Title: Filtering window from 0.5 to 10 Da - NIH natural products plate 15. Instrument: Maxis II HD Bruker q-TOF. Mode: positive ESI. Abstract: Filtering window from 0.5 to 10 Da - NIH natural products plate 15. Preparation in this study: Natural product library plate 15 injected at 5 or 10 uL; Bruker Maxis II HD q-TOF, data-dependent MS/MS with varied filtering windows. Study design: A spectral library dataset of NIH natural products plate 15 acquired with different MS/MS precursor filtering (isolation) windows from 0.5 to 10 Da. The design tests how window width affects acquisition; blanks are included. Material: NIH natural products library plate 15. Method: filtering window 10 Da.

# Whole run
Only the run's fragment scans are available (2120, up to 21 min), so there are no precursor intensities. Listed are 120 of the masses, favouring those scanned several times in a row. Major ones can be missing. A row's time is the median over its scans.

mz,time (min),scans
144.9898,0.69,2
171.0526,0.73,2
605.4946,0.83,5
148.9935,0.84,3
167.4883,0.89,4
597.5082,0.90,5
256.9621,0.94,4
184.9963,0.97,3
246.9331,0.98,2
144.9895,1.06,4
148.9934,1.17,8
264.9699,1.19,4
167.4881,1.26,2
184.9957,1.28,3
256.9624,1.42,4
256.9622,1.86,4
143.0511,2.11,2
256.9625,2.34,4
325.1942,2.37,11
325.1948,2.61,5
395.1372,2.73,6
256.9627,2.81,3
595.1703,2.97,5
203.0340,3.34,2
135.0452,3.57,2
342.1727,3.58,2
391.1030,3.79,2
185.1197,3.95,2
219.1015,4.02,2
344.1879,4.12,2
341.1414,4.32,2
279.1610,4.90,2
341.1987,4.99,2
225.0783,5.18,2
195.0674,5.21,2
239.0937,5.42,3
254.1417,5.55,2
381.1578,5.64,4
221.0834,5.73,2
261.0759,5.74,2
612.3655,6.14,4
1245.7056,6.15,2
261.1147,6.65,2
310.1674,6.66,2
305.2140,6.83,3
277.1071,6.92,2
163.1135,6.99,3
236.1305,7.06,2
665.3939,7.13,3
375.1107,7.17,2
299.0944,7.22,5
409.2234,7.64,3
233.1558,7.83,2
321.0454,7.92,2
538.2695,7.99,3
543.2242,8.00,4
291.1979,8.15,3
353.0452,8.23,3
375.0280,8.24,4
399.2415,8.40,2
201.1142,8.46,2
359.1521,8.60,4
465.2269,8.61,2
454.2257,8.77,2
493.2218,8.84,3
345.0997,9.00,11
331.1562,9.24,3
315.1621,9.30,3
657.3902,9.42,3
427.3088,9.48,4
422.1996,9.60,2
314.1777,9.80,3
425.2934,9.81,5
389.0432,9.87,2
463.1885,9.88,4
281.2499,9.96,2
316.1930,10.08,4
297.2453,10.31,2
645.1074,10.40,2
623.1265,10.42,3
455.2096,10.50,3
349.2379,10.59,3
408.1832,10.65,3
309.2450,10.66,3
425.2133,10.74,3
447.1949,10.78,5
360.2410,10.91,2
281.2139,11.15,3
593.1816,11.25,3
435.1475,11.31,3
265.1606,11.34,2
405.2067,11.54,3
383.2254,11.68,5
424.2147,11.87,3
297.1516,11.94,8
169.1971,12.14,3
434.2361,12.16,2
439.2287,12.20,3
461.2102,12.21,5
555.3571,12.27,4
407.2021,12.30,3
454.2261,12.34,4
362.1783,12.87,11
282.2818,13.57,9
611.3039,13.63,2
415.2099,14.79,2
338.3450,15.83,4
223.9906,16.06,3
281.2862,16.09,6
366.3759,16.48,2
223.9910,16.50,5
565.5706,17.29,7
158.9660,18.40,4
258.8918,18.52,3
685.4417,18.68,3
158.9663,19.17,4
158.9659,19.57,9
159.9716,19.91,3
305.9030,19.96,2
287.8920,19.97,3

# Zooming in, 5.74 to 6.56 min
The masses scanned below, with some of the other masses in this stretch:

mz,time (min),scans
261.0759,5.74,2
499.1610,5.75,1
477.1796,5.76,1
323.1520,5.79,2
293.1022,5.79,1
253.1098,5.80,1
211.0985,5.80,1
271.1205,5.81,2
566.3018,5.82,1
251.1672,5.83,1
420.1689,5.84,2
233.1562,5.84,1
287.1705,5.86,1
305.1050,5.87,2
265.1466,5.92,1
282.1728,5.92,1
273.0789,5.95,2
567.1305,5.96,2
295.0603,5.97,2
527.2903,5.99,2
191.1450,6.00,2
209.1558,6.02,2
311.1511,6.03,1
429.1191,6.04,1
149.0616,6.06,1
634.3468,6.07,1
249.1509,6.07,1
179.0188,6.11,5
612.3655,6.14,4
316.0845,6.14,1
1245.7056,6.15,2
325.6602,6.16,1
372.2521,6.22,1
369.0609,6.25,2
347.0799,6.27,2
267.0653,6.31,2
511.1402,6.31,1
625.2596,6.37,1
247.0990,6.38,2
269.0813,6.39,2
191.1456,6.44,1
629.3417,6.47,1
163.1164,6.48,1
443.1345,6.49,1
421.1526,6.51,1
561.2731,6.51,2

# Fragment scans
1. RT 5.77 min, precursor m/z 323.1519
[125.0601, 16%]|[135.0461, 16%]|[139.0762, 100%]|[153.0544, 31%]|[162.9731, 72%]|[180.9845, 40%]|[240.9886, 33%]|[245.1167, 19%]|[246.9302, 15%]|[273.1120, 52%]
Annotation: Tentatively COC1(C)C(O)C(=O)C(C)=C(Oc2cc(C)cc(O)c2C)C1O (C17H22O6, [M+H]+). (p = 0.53).
Ranked candidates for C17H22O6 [M+H]+: 0.53 COC1(C)C(O)C(=O)C(C)=C(Oc2cc(C)cc(O)c2C)C1O | 0.18 Aculeatusquinone C, COC1(C)C(O)C(O)=C(C)C(=O)C1Oc1cc(C)cc(O)c1C | 0.29 none of these
Peak formulas, by exact mass: 273.1120 C16H17O4+ | 245.1167 C15H17O3+ (C2H6O3 lost) | 153.0544 C8H9O3+ | 139.0762 C8H11O2+ | 125.0601 C7H9O2+

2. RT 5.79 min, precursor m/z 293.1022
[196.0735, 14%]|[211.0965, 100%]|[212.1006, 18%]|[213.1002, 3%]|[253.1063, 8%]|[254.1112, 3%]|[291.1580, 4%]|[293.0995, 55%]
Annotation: C13H18NaO6+; most likely C13H18O6 as [M+Na]+. No structure assigned. Another ion of the same compound would help confirm this. (p = 0.92).
Peak formulas, by exact mass: 293.0995 C13H18NaO6+ (precursor) | 211.0965 C11H15O4+ (C2H3NaO2 lost) | 196.0735 C10H12O4+•

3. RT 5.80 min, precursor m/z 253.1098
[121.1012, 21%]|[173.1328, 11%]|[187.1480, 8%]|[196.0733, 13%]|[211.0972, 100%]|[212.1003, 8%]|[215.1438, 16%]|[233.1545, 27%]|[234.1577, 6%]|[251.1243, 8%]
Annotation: The ion is C13H17O5+. (p = 0.99).
Ranked candidates for C13H18O6 [M+H-H2O]+: 0.08 COc1cc(CCC(=O)O)c(OC)c(OC)c1OC (in silico) | 0.04 COc1cc(OC)c(OC)c(CCC(=O)O)c1OC (in silico) | 0.03 COc1cc(OC)c(OC)c(OC)c1CCC(=O)O (in silico) | 0.85 none of these
Peak formulas, by exact mass: 211.0972 C11H15O4+ (C2H2O lost) | 196.0733 C10H12O4+• | 121.1012 C9H13+

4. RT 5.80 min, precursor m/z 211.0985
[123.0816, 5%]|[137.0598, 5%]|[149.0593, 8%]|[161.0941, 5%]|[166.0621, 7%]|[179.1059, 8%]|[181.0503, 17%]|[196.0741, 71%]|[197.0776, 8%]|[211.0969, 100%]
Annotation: The ion is C11H15O4+. (p = 0.90).
Peak formulas, by exact mass: 211.0969 C11H15O4+ (precursor) | 196.0741 C10H12O4+• | 181.0503 C9H9O4+ (C2H6 lost) | 149.0593 C9H9O2+ (C2H6O2 lost) | 137.0598 C8H9O2+ (C3H6O2 lost) | 123.0816 C8H11O+ (C3H4O3 lost)

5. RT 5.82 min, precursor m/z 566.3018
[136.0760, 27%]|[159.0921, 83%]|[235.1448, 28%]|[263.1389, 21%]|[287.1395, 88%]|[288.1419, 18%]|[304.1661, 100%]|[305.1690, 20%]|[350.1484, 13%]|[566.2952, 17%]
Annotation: C30H40N5O6+; most likely C30H39N5O6 as [M+H]+. No structure assigned. (p = 0.99). Class: Polypeptides.
Ranked candidates for C30H39N5O6 [M+H]+: 0.19 CC(C)C(N)C(=O)NC(Cc1ccc(O)cc1)C(=O)NC(Cc1c[nH]c2ccccc12)C(=O)NC(C(=O)O)C(C)C (in silico) | 0.81 none of these
Peak formulas, by exact mass: 566.2952 C30H40N5O6+ (precursor) | 304.1661 C16H22N3O3+ | 287.1395 C16H19N2O3+ | 263.1389 C14H19N2O3+ | 235.1448 C13H19N2O2+ | 159.0921 C10H11N2+ | 136.0760 C8H10NO+

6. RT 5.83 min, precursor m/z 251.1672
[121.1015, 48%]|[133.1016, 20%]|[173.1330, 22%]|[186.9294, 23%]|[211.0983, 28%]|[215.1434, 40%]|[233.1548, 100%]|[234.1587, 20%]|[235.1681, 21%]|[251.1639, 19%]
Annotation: The ion is C15H23O3+. This scan alone may not settle the call. (p = 0.92).
Peak formulas, by exact mass: 251.1639 C15H23O3+ (precursor) | 233.1548 C15H21O2+ (H2O lost) | 215.1434 C15H19O+ (2 H2O lost) | 173.1330 C13H17+ (C2H6O3 lost) | 133.1016 C10H13+ | 121.1015 C9H13+

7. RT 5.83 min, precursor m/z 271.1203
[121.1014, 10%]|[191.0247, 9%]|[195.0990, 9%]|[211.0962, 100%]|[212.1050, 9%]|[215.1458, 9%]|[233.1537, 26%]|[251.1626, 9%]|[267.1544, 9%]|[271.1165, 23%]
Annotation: Comes out with scan 2, and together they fit one molecule, C13H18O6, as [M+Na]+ there and [M+H]+ here. That would make the ion C13H19O6+.
Ranked candidates for C13H18O6 [M+H]+: 0.11 COc1cc(CCC(=O)O)c(OC)c(OC)c1OC (in silico) | 0.89 none of these
Peak formulas, by exact mass: 271.1165 C13H19O6+ (precursor) | 211.0962 C11H15O4+ (C2H4O2 lost) | 121.1014 C9H13+

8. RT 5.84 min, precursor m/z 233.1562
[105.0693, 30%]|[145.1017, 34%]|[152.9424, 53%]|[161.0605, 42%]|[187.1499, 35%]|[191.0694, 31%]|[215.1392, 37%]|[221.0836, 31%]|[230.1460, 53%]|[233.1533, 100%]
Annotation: The ion is C15H21O2+. This scan alone may not settle the call. Much of the strong signal is not assigned to this ion.

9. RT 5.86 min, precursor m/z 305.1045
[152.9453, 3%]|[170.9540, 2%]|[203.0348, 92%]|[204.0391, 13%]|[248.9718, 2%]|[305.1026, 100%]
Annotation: Ion formula probably C16H17O6+. This scan alone may not settle the call. (p = 0.78).
Peak formulas, by exact mass: 305.1026 C16H17O6+ (precursor) | 203.0348 C11H7O4+

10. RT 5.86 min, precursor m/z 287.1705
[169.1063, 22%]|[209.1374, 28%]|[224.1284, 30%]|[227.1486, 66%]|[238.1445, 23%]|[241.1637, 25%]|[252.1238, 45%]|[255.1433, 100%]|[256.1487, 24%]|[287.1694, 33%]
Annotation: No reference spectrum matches. Formula: undetermined. Precursor loses CH4O to 255.1433, CH2O2 to 241.1637, C2H4O2 to 227.1486.

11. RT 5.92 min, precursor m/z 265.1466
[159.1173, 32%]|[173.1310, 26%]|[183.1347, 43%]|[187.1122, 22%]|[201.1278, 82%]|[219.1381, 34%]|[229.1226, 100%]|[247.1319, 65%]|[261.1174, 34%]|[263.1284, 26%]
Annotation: The ion is C15H21O4+. (p = 0.95).
Peak formulas, by exact mass: 229.1226 C15H17O2+ (2 H2O lost) | 219.1381 C14H19O2+ (CH2O2 lost) | 201.1278 C14H17O+ (CH2O2 + H2O lost) | 187.1122 C13H15O+ (C2H6O3 lost) | 159.1173 C12H15+

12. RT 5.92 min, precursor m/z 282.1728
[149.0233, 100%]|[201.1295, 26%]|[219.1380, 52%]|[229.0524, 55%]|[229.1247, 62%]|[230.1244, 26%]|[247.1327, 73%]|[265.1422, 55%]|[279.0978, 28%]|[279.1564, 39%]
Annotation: The ion is C15H24NO4+. Much of the strong signal is not assigned to this ion.

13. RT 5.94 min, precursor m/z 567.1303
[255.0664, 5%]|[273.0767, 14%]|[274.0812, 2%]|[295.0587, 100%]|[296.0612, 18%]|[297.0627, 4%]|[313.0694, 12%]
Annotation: Ion formula probably C30H24NaO10+. (p = 0.85).
Peak formulas, by exact mass: 313.0694 C15H14NaO6+ | 295.0587 C15H12NaO5+ | 273.0767 C15H13O5+ | 255.0664 C15H11O4+

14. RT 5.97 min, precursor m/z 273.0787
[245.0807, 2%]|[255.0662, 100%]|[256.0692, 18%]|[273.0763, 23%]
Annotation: C15H13O5+; most likely C15H12O5 as [M+H]+. No structure assigned. (p = 0.87).
Ranked candidates for C15H12O5 [M+H]+: 0.09 Toralactone, COc1cc(O)c2c(O)c3c(=O)oc(C)cc3cc2c1 | 0.04 CC1=Cc2cc3c(c(O)c2C(C)O1)C(=O)C=C(O)C3=O | 0.03 alternariol monomethyl ether, COc1cc(O)c2c(=O)oc3cc(O)cc(C)c3c2c1 | 0.84 none of these
Peak formulas, by exact mass: 273.0763 C15H13O5+ (precursor) | 255.0662 C15H11O4+ (H2O lost)

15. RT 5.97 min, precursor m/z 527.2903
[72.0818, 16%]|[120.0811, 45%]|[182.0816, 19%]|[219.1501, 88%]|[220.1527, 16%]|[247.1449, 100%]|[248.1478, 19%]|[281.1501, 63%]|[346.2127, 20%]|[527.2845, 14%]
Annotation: Tentatively Bilaid B, CC(C)C(NC(=O)C(N)Cc1ccccc1)C(=O)NC(C(=O)NC(Cc1ccc(O)cc1)C(=O)O)C(C)C or a related isomer (C28H38N4O6, [M+H]+). (p = 0.64). Class: Carboxylic acids and derivatives.
Peak formulas, by exact mass: 527.2845 C28H39N4O6+ (precursor) | 346.2127 C19H28N3O3+ | 281.1501 C14H21N2O4+ | 247.1449 C14H19N2O2+ | 219.1501 C13H19N2O+ | 182.0816 C9H12NO3+ | 120.0811 C8H10N+ | 72.0818 C4H10N+

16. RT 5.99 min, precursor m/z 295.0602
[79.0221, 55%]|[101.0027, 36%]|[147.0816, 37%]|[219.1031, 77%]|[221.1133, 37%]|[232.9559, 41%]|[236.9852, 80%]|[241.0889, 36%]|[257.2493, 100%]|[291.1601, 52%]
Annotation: Appears at about the same time as scan 14, and the two masses fit one molecule, C15H12O5, as [M+H]+ there and [M+Na]+ here. The ion is then C15H12NaO5+.

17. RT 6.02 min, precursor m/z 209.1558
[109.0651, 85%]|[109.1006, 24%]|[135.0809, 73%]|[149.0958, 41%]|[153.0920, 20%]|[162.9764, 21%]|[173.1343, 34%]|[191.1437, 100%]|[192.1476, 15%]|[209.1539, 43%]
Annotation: C13H21O2+; most likely C13H20O2 as [M+H]+. No structure assigned. (p = 0.81).
Peak formulas, by exact mass: 209.1539 C13H21O2+ (precursor) | 191.1437 C13H19O+ (H2O lost) | 153.0920 C9H13O2+ (C4H8 lost) | 149.0958 C10H13O+ (C3H8O lost) | 135.0809 C9H11O+ (C4H10O lost) | 109.1006 C8H13+ | 109.0651 C7H9O+

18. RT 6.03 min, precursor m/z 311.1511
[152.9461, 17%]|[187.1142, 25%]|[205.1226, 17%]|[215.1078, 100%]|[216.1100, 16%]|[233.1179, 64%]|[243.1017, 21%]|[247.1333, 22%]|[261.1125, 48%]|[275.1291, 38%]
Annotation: C16H23O6+; most likely C16H22O6 as [M+H]+. No structure assigned. (p = 0.95).
Peak formulas, by exact mass: 275.1291 C16H19O4+ (2 H2O lost) | 261.1125 C15H17O4+ | 247.1333 C15H19O3+ (CH2O2 + H2O lost) | 243.1017 C15H15O3+ | 233.1179 C14H17O3+ (C2H6O3 lost) | 215.1078 C14H15O2+ | 205.1226 C13H17O2+

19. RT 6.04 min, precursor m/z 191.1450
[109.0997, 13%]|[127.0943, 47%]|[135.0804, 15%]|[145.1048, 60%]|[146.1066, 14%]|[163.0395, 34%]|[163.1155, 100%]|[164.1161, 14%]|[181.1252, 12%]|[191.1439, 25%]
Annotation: Comes out with scan 17, and together they fit one molecule, C13H20O2, as [M+H]+ there and [M+H-H2O]+ here. So this ion is probably C13H19O+.

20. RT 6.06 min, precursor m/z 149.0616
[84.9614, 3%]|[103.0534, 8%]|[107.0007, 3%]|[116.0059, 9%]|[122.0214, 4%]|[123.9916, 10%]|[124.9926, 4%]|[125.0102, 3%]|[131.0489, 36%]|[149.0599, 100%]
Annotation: The ion is C9H9O2+. This scan alone may not settle the call. (p = 0.95).
Ranked candidates for C9H8O2 [M+H]+: 0.23 Cinnamic acid, O=C(O)C=Cc1ccccc1 | 0.04 3-(2-Hydroxyphenyl)-2-propenal, O=CC=Cc1ccccc1O | 0.73 none of these
Peak formulas, by exact mass: 149.0599 C9H9O2+ (precursor) | 131.0489 C9H7O+ (H2O lost)

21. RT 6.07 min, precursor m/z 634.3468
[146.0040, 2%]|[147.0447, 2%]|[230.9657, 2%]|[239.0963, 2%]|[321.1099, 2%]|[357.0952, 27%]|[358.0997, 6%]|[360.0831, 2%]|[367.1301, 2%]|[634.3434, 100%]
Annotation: [M+Na]+ of C29H49N5O9; probably Destruxin Ed1, CCC(C)C1NC(=O)C2CCCN2C(=O)C(CC(O)CO)OC(=O)CCNC(=O)C(C)N(C)C(=O)C(C(C)C)N(C)C1=O or a near isomer. (p = 0.78). Class: Peptidomimetics. Another ion of the same compound would help confirm this.
Peak formulas, by exact mass: 634.3434 C29H49N5NaO9+ (precursor) | 147.0447 C9H7O2+

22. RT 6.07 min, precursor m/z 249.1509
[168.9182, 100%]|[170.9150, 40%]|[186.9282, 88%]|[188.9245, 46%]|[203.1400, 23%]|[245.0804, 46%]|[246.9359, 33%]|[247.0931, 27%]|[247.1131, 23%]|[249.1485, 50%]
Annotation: Ion formula probably C15H21O3+. This scan alone may not settle the call. Much of the strong signal is not assigned to this ion.

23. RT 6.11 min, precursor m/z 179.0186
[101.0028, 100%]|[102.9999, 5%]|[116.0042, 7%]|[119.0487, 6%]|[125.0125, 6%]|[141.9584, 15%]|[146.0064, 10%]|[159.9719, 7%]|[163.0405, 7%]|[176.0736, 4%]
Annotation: The ion is C4H12NaO2S2+. This scan alone may not settle the call. (p = 0.91).
Peak formulas, by exact mass: 101.0028 C2H6NaOS+ (C2H6OS lost)

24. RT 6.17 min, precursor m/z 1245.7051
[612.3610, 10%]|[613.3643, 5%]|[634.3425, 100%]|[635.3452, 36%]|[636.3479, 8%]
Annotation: Appears at about the same time as scan 21, and together they fit one molecule, C29H49N5O9, as [M+Na]+ there and [2M+Na]+ here. The ion is then C58H98N10NaO18+.

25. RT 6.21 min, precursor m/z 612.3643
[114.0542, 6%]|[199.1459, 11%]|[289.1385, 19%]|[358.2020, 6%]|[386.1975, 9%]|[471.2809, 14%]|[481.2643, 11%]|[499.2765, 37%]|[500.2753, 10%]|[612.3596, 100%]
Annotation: Elutes with scan 21, and together they fit one molecule, C29H49N5O9, as [M+Na]+ there and [M+H]+ here. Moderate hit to Destruxin Ed1, CCC(C)C1NC(=O)C2CCCN2C(=O)C(CC(O)CO)OC(=O)CCNC(=O)C(C)N(C)C(=O)C(C(C)C)N(C)C1=O; C29H49N5O9 as [M+H]+. The formula is firmer than the structure. Belongs to Organic acids and derivatives / Peptidomimetics.
Peak formulas, by exact mass: 612.3596 C29H50N5O9+ (precursor) | 499.2765 C23H39N4O8+ | 481.2643 C23H37N4O7+ | 471.2809 C22H39N4O7+ | 358.2020 C21H28NO4+

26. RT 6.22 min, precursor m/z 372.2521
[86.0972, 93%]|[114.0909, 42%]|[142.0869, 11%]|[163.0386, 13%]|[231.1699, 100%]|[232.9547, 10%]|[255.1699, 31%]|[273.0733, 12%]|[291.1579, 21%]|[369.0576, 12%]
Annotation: C18H34N3O5+; most likely C18H33N3O5 as [M+H]+. No structure assigned. (p = 0.96).
Peak formulas, by exact mass: 255.1699 C13H23N2O3+ | 231.1699 C11H23N2O3+ | 163.0386 C9H7O3+ | 142.0869 C7H12NO2+ | 114.0909 C6H12NO+ | 86.0972 C5H12N+

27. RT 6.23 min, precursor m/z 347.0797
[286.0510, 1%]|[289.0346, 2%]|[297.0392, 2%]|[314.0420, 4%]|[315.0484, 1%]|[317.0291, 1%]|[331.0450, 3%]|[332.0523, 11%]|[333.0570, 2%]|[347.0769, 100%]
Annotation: C17H15O8+; most likely C17H14O8 as [M+H]+. No structure assigned. (p = 1.00). Class: Flavonoids.
Peak formulas, by exact mass: 347.0769 C17H15O8+ (precursor) | 332.0523 C16H12O8+• | 331.0450 C16H11O8+ (CH4 lost) | 317.0291 C15H9O8+ (C2H6 lost) | 314.0420 C16H10O7+• | 297.0392 C16H9O6+ | 289.0346 C14H9O7+ (C3H6O lost)

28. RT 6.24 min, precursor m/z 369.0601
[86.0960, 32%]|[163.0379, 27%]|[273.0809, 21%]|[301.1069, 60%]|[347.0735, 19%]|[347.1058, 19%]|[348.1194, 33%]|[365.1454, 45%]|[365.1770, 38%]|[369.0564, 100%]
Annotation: Comes out with scan 27, and the two masses fit one molecule, C17H14O8, as [M+H]+ there and [M+Na]+ here. Going by this scan only: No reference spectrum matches. Formula: undetermined. Small ions: 86.0960 C5H12N+.

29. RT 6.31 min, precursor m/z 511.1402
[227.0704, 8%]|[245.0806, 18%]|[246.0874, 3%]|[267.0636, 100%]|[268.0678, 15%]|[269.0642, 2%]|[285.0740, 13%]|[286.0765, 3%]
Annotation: Ion formula probably C28H24NaO8+. (p = 0.67).
Peak formulas, by exact mass: 285.0740 C14H14NaO5+ | 267.0636 C14H12NaO4+ | 245.0806 C14H13O4+ | 227.0704 C14H11O3+

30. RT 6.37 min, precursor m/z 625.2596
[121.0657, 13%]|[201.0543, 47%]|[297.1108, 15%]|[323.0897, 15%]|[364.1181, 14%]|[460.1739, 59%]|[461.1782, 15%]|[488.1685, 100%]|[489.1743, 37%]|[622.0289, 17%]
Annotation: C36H37N2O8+; most likely C36H36N2O8 as [M+H]+. No structure assigned.

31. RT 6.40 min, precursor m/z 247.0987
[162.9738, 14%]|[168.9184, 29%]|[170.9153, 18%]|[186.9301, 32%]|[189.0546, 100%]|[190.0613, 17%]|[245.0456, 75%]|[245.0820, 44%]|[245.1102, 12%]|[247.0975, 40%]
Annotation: Tentatively Diallyl phthalate, C=CCOC(=O)c1ccccc1C(=O)OCC=C (C14H14O4, [M+H]+).

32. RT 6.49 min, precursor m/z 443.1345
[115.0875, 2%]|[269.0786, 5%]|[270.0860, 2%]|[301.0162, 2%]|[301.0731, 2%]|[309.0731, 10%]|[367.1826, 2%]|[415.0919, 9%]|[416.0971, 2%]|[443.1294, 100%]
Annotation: The ion is C21H24NaO9+.

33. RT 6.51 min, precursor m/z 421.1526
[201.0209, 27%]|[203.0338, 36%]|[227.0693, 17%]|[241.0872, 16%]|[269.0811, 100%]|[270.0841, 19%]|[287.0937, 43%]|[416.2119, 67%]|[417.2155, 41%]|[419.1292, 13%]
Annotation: Ion formula probably C21H25O9+.

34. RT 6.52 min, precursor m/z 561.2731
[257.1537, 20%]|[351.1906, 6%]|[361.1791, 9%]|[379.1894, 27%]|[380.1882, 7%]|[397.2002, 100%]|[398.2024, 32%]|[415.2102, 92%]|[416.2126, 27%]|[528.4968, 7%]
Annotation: C30H41O10+; most likely C30H40O10 as [M+H]+. No structure assigned. (p = 0.93). Class: Steroids and steroid derivatives.
Peak formulas, by exact mass: 415.2102 C24H31O6+ | 397.2002 C24H29O5+ | 379.1894 C24H27O4+ | 257.1537 C17H21O2+

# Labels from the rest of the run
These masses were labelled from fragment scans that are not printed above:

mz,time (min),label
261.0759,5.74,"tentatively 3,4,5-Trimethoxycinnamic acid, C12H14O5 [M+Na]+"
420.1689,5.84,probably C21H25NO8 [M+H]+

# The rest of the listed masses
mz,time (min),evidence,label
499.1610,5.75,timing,"probably [2M+Na]+ of the molecule that gives 261.0759 (tentatively 3,4,5-Trimethoxycinnamic acid)"
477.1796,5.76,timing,"probably [2M+H]+ of the molecule that gives 261.0759 (tentatively 3,4,5-Trimethoxycinnamic acid)"
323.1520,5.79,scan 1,"tentatively COC1(C)C(O)C(=O)C(C)=C(Oc2cc(C)cc(O)c2C)C1O, C17H22O6 [M+H]+"
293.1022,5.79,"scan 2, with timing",probably [M+Na]+ of the molecule that gives 271.1205 (C13H18O6)
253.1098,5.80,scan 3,C13H17O5+
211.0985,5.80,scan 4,C11H15O4+
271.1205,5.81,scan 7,probably C13H18O6 [M+H]+
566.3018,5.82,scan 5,probably C30H39N5O6 [M+H]+
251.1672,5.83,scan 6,probably C15H23O3+
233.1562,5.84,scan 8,probably C15H21O2+ (the spectrum may be mixed)
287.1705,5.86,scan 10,unassigned
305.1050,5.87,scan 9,tentatively C16H17O6+
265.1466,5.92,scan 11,C15H21O4+
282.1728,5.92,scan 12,probably C15H24NO4+ (the spectrum may be mixed)
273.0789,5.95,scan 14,probably C15H12O5 [M+H]+
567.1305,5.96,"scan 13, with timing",probably [2M+Na]+ of the molecule that gives 273.0789 (C15H12O5)
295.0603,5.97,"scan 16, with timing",probably [M+Na]+ of the molecule that gives 273.0789 (C15H12O5)
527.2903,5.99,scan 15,"tentatively Bilaid B or an isomer, C28H38N4O6 [M+H]+"
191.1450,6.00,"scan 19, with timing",probably [M+H-H2O]+ of the molecule that gives 209.1558 (C13H20O2)
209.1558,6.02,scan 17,probably C13H20O2 [M+H]+
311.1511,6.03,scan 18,probably C16H22O6 [M+H]+
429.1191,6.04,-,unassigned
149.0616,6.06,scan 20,probably C9H9O2+
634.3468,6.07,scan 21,"likely Destruxin Ed1 or an isomer, C29H49N5O9 [M+Na]+"
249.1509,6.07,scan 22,tentatively C15H21O3+ (the spectrum may be mixed)
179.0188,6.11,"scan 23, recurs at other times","probably C4H12NaO2S2+ (perhaps background, or a peak's tail)"
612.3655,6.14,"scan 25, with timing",probably [M+H]+ of the molecule that gives 634.3468 (likely Destruxin Ed1 or an isomer)
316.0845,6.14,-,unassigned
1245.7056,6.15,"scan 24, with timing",probably [2M+Na]+ of the molecule that gives 634.3468 (likely Destruxin Ed1 or an isomer)
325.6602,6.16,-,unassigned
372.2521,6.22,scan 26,probably C18H33N3O5 [M+H]+
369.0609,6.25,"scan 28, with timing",probably [M+Na]+ of the molecule that gives 347.0799 (C17H14O8)
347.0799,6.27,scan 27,probably C17H14O8 [M+H]+
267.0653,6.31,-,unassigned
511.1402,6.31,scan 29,tentatively C28H24NaO8+
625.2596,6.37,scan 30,probably C36H36N2O8 [M+H]+
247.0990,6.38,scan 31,"tentatively Diallyl phthalate, C14H14O4 [M+H]+, usually a lab contaminant"
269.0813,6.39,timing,"probably [M+Na]+ of the molecule that gives 247.0990 (tentatively Diallyl phthalate), usually a lab contaminant"
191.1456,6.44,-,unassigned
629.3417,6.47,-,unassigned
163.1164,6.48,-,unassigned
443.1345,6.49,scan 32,probably C21H24NaO9+
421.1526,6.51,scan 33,tentatively C21H25O9+
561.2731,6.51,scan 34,probably C30H40O10 [M+H]+

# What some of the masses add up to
- At 5.74 min, 3 masses probably come from one molecule, tentatively 3,4,5-Trimethoxycinnamic acid (C12H14O5): 261.0759 [M+Na]+, 477.1796 [2M+H]+ and 499.1610 [2M+Na]+.
- At 5.81 min, 2 masses probably come from one molecule, C13H18O6: 271.1205 [M+H]+ and 293.1022 [M+Na]+.
- At 5.95 min, 3 masses probably come from one molecule, C15H12O5: 273.0789 [M+H]+, 295.0603 [M+Na]+ and 567.1305 [2M+Na]+.
- At 6.02 min, 2 masses probably come from one molecule, C13H20O2: 209.1558 [M+H]+ and 191.1450 [M+H-H2O]+.
- At 6.07 min, 3 masses probably come from one molecule, likely Destruxin Ed1 or an isomer (C29H49N5O9): 634.3468 [M+Na]+, 612.3655 [M+H]+ and 1245.7056 [2M+Na]+.
- At 6.27 min, 2 masses probably come from one molecule, C17H14O8: 347.0799 [M+H]+ and 369.0609 [M+Na]+.
- At 6.38 min, 2 masses probably come from one molecule, tentatively Diallyl phthalate (C14H14O4), usually a lab contaminant: 247.0990 [M+H]+ and 269.0813 [M+Na]+.